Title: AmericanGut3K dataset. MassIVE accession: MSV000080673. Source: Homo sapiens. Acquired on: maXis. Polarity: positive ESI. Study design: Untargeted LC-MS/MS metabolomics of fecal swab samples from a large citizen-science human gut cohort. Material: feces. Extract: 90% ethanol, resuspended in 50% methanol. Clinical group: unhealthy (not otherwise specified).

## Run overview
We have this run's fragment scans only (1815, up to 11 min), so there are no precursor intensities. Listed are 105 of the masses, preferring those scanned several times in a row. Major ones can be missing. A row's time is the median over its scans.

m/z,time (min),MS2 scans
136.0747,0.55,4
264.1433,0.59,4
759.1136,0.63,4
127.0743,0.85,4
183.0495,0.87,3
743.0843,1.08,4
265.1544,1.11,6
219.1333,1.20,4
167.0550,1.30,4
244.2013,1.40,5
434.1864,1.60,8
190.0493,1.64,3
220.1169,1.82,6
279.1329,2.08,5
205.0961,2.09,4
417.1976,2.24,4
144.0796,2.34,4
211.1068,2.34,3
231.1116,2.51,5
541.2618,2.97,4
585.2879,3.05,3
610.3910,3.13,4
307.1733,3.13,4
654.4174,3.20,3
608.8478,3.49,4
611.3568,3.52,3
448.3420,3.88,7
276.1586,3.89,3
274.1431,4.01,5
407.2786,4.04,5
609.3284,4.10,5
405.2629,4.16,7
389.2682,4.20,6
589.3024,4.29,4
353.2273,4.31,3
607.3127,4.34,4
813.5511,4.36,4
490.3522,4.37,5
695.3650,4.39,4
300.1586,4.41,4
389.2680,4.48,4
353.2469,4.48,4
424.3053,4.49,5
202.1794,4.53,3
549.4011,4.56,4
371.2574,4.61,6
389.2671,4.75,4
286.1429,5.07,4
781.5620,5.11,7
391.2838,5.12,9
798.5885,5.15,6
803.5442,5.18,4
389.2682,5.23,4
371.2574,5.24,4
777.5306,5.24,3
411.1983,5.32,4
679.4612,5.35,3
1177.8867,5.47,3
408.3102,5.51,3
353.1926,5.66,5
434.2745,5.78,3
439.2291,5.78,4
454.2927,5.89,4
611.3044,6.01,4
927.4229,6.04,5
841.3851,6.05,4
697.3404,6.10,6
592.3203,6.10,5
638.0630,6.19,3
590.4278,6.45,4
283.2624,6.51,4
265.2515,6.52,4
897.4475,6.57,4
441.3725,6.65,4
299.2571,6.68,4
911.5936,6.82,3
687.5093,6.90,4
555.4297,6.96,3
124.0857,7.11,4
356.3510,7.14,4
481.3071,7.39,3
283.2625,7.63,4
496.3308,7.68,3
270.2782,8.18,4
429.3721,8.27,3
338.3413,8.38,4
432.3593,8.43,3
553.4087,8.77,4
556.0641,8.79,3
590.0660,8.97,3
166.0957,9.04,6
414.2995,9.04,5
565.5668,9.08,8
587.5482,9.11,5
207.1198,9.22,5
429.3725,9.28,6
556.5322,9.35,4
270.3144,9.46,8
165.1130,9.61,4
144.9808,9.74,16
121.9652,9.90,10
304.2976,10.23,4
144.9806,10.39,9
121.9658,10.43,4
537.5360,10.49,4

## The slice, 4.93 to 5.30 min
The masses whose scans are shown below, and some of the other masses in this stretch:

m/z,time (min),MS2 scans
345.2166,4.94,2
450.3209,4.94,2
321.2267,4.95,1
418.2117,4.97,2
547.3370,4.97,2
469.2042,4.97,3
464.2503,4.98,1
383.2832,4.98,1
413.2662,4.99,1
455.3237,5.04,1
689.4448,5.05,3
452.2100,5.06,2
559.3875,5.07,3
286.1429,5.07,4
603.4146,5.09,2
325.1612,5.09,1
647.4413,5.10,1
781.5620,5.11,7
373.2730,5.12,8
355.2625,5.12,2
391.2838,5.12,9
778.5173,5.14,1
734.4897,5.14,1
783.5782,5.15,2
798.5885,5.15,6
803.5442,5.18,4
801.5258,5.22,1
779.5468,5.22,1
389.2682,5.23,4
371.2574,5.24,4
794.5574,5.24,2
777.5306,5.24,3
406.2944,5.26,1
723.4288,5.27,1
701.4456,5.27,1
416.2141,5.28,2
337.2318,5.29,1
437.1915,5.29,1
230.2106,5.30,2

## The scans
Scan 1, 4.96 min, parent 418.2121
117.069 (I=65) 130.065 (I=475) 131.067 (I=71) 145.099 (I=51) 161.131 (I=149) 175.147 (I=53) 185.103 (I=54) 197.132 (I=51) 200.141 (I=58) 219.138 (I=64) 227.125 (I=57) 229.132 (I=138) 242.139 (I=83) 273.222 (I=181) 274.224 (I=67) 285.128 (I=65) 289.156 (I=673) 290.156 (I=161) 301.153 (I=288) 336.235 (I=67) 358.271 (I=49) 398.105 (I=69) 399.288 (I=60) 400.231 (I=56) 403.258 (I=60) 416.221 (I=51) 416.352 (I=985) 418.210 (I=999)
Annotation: Ion C25H28N3O3+, likely [M+H]+ of C25H27N3O3; structure open. A better scan would help confirm this. (p = 0.76).
Peak assignments:
- 418.210 precursor
- 301.153 C17H21N2O3+ (C8H7N lost)
- 285.128 C21H17O+ (C4H11N3O2 lost)
- 229.132 C14H17N2O+ (C11H11NO2 lost)
- 219.138 C14H19O2+ (C11H9N3O lost)
- 200.141 C14H18N+
- 197.132 C15H17+
- 175.147 C13H19+
- 161.131 C12H17+
- 145.099 C11H13+
- 130.065 C9H8N+
- 117.069 C9H9+

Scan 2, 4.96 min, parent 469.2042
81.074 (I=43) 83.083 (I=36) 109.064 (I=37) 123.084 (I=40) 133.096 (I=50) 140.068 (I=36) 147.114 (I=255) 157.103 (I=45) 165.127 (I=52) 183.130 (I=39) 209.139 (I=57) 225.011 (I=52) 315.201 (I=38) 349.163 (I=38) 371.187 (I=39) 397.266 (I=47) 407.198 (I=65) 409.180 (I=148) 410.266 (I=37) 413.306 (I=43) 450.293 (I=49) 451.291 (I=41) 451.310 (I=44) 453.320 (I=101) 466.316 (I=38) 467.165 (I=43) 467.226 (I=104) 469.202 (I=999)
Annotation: Best ion formula, uncertain: C21H34NaO10+. A better scan would help confirm this.

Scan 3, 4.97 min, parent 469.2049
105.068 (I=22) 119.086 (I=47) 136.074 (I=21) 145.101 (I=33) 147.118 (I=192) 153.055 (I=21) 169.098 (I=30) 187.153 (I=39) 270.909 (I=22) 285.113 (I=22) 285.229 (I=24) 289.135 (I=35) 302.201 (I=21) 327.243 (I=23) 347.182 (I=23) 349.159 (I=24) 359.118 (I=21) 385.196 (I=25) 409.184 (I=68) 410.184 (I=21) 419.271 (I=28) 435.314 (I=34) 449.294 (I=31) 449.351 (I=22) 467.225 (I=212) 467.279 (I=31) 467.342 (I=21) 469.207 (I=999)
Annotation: Best ion formula, uncertain: C21H34NaO10+. A better scan would help confirm this.

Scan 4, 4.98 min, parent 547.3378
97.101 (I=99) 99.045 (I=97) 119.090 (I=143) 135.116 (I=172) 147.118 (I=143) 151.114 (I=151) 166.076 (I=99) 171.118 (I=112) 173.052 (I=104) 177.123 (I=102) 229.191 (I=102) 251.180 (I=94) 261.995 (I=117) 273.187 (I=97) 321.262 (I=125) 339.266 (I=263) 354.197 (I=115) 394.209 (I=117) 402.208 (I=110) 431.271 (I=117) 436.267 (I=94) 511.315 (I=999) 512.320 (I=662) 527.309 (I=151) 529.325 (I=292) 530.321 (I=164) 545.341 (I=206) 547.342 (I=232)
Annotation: Mass differences fit H2O to 529.325, 2 H2O to 511.315. Low-mass fragments fit 99.045 C5H7O2+, 97.101 C7H13+.

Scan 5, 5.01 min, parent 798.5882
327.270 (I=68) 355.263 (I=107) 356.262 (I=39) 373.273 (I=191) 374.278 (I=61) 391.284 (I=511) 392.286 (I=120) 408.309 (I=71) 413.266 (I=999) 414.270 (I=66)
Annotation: Best ion formula, uncertain: C48H80NO8+. This ion alone may not settle the call. (p = 0.83).
Peak assignments:
- 413.266 C26H37O4+
- 408.309 C24H42NO4+
- 391.284 C24H39O4+
- 373.273 C24H37O3+
- 355.263 C24H35O2+
- 327.270 C23H35O+

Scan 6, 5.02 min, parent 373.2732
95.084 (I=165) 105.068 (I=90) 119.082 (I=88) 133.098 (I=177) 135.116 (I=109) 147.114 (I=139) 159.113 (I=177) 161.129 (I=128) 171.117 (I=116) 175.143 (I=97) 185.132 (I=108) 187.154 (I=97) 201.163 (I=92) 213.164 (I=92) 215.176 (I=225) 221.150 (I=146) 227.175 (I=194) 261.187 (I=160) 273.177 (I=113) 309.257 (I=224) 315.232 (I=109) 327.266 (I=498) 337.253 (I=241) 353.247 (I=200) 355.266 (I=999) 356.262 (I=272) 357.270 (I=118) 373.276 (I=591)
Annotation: The ion is C24H37O3+. May be an in-source fragment.

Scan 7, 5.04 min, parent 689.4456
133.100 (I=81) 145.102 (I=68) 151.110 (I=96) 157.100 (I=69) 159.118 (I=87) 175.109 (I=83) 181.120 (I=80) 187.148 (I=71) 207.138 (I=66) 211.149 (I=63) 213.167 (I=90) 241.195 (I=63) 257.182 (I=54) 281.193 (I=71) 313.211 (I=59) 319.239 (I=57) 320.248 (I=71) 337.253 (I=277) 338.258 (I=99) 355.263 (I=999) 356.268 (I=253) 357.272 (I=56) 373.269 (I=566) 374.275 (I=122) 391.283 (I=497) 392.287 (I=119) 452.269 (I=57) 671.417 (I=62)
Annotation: Candidate ion formulas, none certain: C36H65O12+, score 0.29.

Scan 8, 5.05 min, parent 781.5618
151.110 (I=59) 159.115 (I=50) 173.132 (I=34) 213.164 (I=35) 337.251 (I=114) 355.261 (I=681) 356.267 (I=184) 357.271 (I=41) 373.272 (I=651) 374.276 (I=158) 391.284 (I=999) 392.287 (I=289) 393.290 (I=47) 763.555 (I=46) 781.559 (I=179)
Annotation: The ion is C48H77O8+. (p = 1.00). Likely class: Steroids and steroid derivatives.
Peak assignments:
- 781.559 precursor
- 763.555 C48H75O7+ (H2O lost)
- 391.284 C24H39O4+
- 373.272 C24H37O3+
- 355.261 C24H35O2+
- 337.251 C24H33O+
- 159.115 C12H15+
- 151.110 C10H15O+

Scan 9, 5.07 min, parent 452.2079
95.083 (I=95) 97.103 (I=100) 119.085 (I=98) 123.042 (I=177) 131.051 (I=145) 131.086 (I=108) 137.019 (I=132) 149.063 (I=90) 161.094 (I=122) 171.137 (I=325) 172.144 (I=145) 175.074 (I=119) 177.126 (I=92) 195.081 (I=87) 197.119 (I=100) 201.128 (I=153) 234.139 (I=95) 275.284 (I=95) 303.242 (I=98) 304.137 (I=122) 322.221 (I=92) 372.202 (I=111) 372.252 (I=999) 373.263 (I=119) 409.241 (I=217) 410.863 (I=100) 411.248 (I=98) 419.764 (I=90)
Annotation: Mass differences fit SO3 to 372.252. Low-mass fragments fit 119.085 C9H11+.

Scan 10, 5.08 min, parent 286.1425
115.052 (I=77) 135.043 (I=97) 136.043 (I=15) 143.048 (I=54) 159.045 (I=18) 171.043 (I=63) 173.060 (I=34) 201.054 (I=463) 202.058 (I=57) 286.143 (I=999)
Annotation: Neutral formula C17H19NO3 ([M+H]+); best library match Piperine, SMILES c12cc(C=CC=CC(=O)N3CCCCC3)ccc1OCO2.
Peak assignments:
- 286.143 precursor
- 201.054 C12H9O3+ from *C(=O)C=CC=Cc1ccc2c(c1)OCO2
- 173.060 C11H9O2+ from *C=CC=Cc1ccc2c(c1)OCO2
- 171.043 C11H7O2+ (C6H13NO lost)
- 159.045 C10H7O2+ (C7H13NO lost)
- 143.048 C10H7O+ (C7H13NO2 lost)
- 135.043 C8H7O2+ (C9H13NO lost)
- 115.052 C9H7+ (C8H13NO3 lost)

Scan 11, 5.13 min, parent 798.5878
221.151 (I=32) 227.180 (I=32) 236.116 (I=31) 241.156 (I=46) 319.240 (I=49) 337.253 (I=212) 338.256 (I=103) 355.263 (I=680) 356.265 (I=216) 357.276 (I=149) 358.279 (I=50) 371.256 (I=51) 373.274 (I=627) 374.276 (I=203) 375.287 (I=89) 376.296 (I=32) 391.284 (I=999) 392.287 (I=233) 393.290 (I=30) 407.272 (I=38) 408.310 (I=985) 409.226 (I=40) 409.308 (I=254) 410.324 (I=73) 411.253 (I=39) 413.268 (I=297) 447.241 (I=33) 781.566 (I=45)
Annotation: The ion is C48H80NO8+. This ion alone may not settle the call. (p = 0.90).
Peak assignments:
- 413.268 C26H37O4+
- 410.324 C24H44NO4+
- 409.308 C28H41O2+
- 408.310 C24H42NO4+
- 391.284 C24H39O4+
- 375.287 C24H39O3+
- 373.274 C24H37O3+
- 371.256 C24H35O3+
- 357.276 C24H37O2+
- 355.263 C24H35O2+
- 319.240 C24H31+
- 241.156 C17H21O+

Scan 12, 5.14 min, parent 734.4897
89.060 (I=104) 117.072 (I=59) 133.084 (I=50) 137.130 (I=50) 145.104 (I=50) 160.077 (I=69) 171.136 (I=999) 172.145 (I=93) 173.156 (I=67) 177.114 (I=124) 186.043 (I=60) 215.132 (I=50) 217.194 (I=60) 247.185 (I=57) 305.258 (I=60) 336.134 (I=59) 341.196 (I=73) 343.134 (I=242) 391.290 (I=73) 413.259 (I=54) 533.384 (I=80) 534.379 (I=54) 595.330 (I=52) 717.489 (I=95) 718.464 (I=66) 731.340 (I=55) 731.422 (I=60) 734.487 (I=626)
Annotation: Tentatively CCCCCCCC(=O)OCCOCCOCCOCCOCCOCCOCCOCCOCCOCCOCCOCCOCCO (C34H68O15, [M+NH4]+). A better scan would help confirm this. (p = 0.67).
Peak assignments:
- 734.487 precursor
- 341.196 C18H29O6+
- 217.194 C16H25+
- 171.136 C10H19O2+
- 137.130 C10H17+
- 133.084 C6H13O3+
- 89.060 C4H9O2+
Candidates for C34H68O15 [M+NH4]+, with the chance of each:
- 0.67 CCCCCCCC(=O)OCCOCCOCCOCCOCCOCCOCCOCCOCCOCCOCCOCCOCCO
- 0.03 CCCCC(CC)C(=O)OCCOCCOCCOCCOCCOCCOCCOCCOCCOCCOCCOCCOCCO
- 0.30 not listed

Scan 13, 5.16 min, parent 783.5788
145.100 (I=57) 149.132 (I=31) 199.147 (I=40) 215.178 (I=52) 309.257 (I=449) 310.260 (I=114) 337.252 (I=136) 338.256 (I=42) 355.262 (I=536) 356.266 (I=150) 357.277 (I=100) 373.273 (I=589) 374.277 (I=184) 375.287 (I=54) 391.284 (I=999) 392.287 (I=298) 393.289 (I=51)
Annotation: Best ion formula, uncertain: C48H79O8+. A better scan would help confirm this. (p = 0.66).
Peak assignments:
- 391.284 C24H39O4+
- 375.287 C24H39O3+
- 373.273 C24H37O3+
- 357.277 C24H37O2+
- 355.262 C24H35O2+
- 337.252 C24H33O+
- 309.257 C23H33+
- 215.178 C16H23+
- 145.100 C11H13+
Candidates for C48H78O8 [M+H]+, with the chance of each:
- 0.24 CC(CCC(=O)O)C1CCC2C3C(O)CC4CC(OC(=O)CCC(C)C5CCC6C7C(O)CC8CC(O)CCC8(C)C7CC(O)C56C)CCC4(C)C3CCC12C
- 0.06 CC(CCC(=O)OC1CCC2(C)C(C1)CC(O)C1C2CC(O)C2(C)C(C(C)CCC(=O)O)CCC12)C1CCC2C3CCC4CC(O)CCC4(C)C3CC(O)C12C
- 0.05 CC(CCC(=O)OC1CCC2(C)C(C1)CC(O)C1C2CC(O)C2(C)C(C(C)CCC(=O)O)CCC12)C1CCC2C3C(O)CC4CC(O)CCC4(C)C3CCC12C
- 0.65 not listed

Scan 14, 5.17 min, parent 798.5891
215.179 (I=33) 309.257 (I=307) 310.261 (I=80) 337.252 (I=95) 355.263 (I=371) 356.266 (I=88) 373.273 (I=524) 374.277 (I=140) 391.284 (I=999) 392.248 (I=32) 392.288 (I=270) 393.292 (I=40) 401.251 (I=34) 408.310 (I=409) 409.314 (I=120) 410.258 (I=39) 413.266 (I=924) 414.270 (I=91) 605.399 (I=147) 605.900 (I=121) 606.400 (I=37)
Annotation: Best ion formula, uncertain: C48H80NO8+. This ion alone may not settle the call. (p = 0.82).
Peak assignments:
- 605.399 C35H57O8+ (C13H23N lost)
- 413.266 C26H37O4+
- 408.310 C24H42NO4+
- 391.284 C24H39O4+
- 373.273 C24H37O3+
- 355.263 C24H35O2+
- 337.252 C24H33O+
- 309.257 C23H33+

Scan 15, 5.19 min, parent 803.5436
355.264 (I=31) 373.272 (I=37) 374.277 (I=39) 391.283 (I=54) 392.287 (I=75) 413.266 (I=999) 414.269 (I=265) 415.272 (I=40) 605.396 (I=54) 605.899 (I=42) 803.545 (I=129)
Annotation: The ion is C48H76NaO8+. (p = 1.00) Likely class: Steroids and steroid derivatives.

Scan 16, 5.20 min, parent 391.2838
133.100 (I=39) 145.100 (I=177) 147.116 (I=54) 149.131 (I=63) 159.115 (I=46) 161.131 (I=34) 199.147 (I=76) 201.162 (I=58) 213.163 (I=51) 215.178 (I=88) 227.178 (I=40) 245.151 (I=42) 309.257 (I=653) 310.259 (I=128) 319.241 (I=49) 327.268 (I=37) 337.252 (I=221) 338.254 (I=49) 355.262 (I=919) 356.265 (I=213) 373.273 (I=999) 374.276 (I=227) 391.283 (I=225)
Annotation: C24H38O4, seen as [M+H]+. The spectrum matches 12-Ketolithocholic acid, CC(CCC(=O)O)C1CCC2C3CCC4CC(O)CCC4(C)C3CC(=O)C12C (MSI level 2).
Peak assignments:
- 391.283 precursor
- 373.273 C24H37O3+ (H2O lost)
- 355.262 C24H35O2+ (2 H2O lost)
- 337.252 C24H33O+ (3 H2O lost)
- 327.268 C23H35O+ (CH2O2 + H2O lost)
- 319.241 C24H31+
- 309.257 C23H33+
- 245.151 C16H21O2+ (C8H18O2 lost)
- 227.178 C17H23+ (C7H16O4 lost)
- 215.178 C16H23+ (C8H16O4 lost)
- 213.163 C16H21+ (C8H18O4 lost)
- 201.162 C15H21+ (C9H18O4 lost)
- 199.147 C15H19+ (C9H20O4 lost)
- 161.131 C12H17+
- 149.131 C11H17+
- 145.100 C11H13+

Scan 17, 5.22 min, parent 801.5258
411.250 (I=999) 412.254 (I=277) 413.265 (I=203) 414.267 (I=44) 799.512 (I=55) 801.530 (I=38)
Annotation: Best ion formula, uncertain: C48H72NaO8+. The selected precursor is its M+2 isotope peak. (p = 0.66)

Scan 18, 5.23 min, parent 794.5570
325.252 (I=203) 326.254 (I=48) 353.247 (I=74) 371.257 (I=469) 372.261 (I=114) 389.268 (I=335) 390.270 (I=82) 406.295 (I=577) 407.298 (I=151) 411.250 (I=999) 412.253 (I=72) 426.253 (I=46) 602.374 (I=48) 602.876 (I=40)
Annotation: Best ion formula, uncertain: C48H76NO8+. This ion alone may not settle the call. (p = 0.83).
Peak assignments:
- 411.250 C26H35O4+
- 406.295 C24H40NO4+
- 389.268 C24H37O4+
- 371.257 C24H35O3+
- 353.247 C24H33O2+
- 325.252 C23H33O+

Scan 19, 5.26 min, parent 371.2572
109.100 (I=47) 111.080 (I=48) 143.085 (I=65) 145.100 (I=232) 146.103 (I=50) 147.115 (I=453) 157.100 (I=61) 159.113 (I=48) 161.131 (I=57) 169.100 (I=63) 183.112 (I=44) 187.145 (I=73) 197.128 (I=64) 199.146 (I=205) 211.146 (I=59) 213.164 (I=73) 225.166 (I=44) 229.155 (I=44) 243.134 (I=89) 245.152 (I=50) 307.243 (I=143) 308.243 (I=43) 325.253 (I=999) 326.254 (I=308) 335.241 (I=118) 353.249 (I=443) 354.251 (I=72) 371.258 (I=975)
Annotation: The ion is C24H35O3+. (p = 1.00). Likely class: Steroids and steroid derivatives. May be an in-source fragment.
Peak assignments:
- 371.258 precursor
- 353.249 C24H33O2+ (H2O lost)
- 325.253 C23H33O+ (CH2O2 lost)
- 307.243 C23H31+ (CH2O2 + H2O lost)
- 245.152 C16H21O2+ (C8H14O lost)
- 243.134 C16H19O2+ (C8H16O lost)
- 229.155 C16H21O+ (C8H14O2 lost)
- 213.164 C16H21+ (C8H14O3 lost)
- 211.146 C16H19+ (C8H16O3 lost)
- 199.146 C15H19+ (C9H16O3 lost)
- 187.145 C14H19+ (C10H16O3 lost)
- 169.100 C13H13+
- 161.131 C12H17+
- 157.100 C12H13+
- 147.115 C11H15+
- 145.100 C11H13+
- 143.085 C11H11+
- 111.080 C7H11O+
- 109.100 C8H13+

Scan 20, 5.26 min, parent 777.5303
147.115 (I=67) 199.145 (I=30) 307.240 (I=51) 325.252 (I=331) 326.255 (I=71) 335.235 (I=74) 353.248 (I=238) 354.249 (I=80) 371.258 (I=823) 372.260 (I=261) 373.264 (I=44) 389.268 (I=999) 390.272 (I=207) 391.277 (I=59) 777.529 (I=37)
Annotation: The ion is C48H73O8+. (p = 1.00). Likely class: Steroids and steroid derivatives.
Peak assignments:
- 777.529 precursor
- 389.268 C24H37O4+
- 371.258 C24H35O3+
- 335.235 C24H31O+
- 325.252 C23H33O+
- 307.240 C23H31+
- 147.115 C11H15+

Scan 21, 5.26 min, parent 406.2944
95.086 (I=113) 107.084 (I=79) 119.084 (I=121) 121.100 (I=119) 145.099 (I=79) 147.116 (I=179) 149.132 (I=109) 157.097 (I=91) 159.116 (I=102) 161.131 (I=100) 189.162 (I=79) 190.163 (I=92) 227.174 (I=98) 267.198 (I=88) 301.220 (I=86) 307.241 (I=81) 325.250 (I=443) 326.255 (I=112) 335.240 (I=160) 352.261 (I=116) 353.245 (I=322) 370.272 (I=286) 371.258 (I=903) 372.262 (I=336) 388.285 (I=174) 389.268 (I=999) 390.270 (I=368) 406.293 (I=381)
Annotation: The ion is C24H40NO4+. (p = 1.00). Likely class: Steroids and steroid derivatives.
Peak assignments:
- 406.293 precursor
- 389.268 C24H37O4+ (NH3 lost)
- 388.285 C24H38NO3+ (H2O lost)
- 371.258 C24H35O3+ (H2O + NH3 lost)
- 370.272 C24H36NO2+ (2 H2O lost)
- 353.245 C24H33O2+ (2 H2O + NH3 lost)
- 352.261 C24H34NO+ (3 H2O lost)
- 325.250 C23H33O+
- 307.241 C23H31+
- 189.162 C14H21+
- 161.131 C12H17+
- 159.116 C12H15+
- 149.132 C11H17+
- 147.116 C11H15+
- 145.099 C11H13+
- 121.100 C9H13+
- 119.084 C9H11+
- 107.084 C8H11+
- 95.086 C7H11+

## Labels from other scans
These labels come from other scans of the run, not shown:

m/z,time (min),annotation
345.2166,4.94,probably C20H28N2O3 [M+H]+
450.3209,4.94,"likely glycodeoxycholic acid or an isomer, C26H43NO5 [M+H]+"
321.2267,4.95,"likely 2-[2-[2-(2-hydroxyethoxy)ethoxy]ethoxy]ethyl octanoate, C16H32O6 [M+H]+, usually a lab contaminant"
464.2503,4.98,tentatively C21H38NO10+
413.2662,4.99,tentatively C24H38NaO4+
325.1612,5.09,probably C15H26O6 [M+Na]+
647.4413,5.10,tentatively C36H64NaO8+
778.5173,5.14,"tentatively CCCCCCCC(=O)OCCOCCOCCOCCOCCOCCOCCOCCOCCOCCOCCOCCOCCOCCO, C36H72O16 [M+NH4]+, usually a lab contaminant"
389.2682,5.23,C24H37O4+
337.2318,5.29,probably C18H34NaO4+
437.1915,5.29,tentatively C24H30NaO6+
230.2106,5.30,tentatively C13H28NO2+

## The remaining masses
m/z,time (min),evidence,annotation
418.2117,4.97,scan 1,probably C25H27N3O3 [M+H]+
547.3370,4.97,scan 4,unknown
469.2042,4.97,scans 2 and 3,tentatively C21H34NaO10+
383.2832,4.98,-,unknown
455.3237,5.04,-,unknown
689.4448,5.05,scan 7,unknown
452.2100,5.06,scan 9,unknown
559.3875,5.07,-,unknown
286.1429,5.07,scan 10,"putatively Piperine, C17H19NO3 [M+H]+"
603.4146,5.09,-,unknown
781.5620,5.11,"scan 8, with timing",probably [2M+H]+ of the molecule that gives 391.2838 (putatively 12-Ketolithocholic acid)
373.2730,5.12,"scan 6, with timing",probably [M+H-H2O]+ of the molecule that gives 391.2838 (putatively 12-Ketolithocholic acid)
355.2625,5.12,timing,probably [M+H-2H2O]+ of the molecule that gives 391.2838 (putatively 12-Ketolithocholic acid)
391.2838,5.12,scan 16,"putatively 12-Ketolithocholic acid, C24H38O4 [M+H]+"
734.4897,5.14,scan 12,"tentatively CCCCCCCC(=O)OCCOCCOCCOCCOCCOCCOCCOCCOCCOCCOCCOCCOCCO, C34H68O15 [M+NH4]+, usually a lab contaminant"
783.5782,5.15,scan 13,tentatively C48H79O8+
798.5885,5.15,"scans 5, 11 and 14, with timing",probably [2M+NH4]+ of the molecule that gives 391.2838 (putatively 12-Ketolithocholic acid)
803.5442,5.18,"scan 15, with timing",probably [2M+Na]+ of the molecule that gives 391.2838 (putatively 12-Ketolithocholic acid)
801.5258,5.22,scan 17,perhaps an isotope peak of C48H72NaO8+
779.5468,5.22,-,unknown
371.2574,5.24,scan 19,C24H35O3+
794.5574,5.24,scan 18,tentatively C48H76NO8+
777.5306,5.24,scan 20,C48H73O8+
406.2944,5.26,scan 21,C24H40NO4+
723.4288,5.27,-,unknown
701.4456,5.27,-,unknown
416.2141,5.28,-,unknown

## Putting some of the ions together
- At 5.12 min, 6 masses probably come from one molecule, putatively 12-Ketolithocholic acid (C24H38O4): 391.2838 [M+H]+, 373.2730 [M+H-H2O]+, 355.2625 [M+H-2H2O]+, 781.5620 [2M+H]+, 803.5442 [2M+Na]+ and 798.5885 [2M+NH4]+.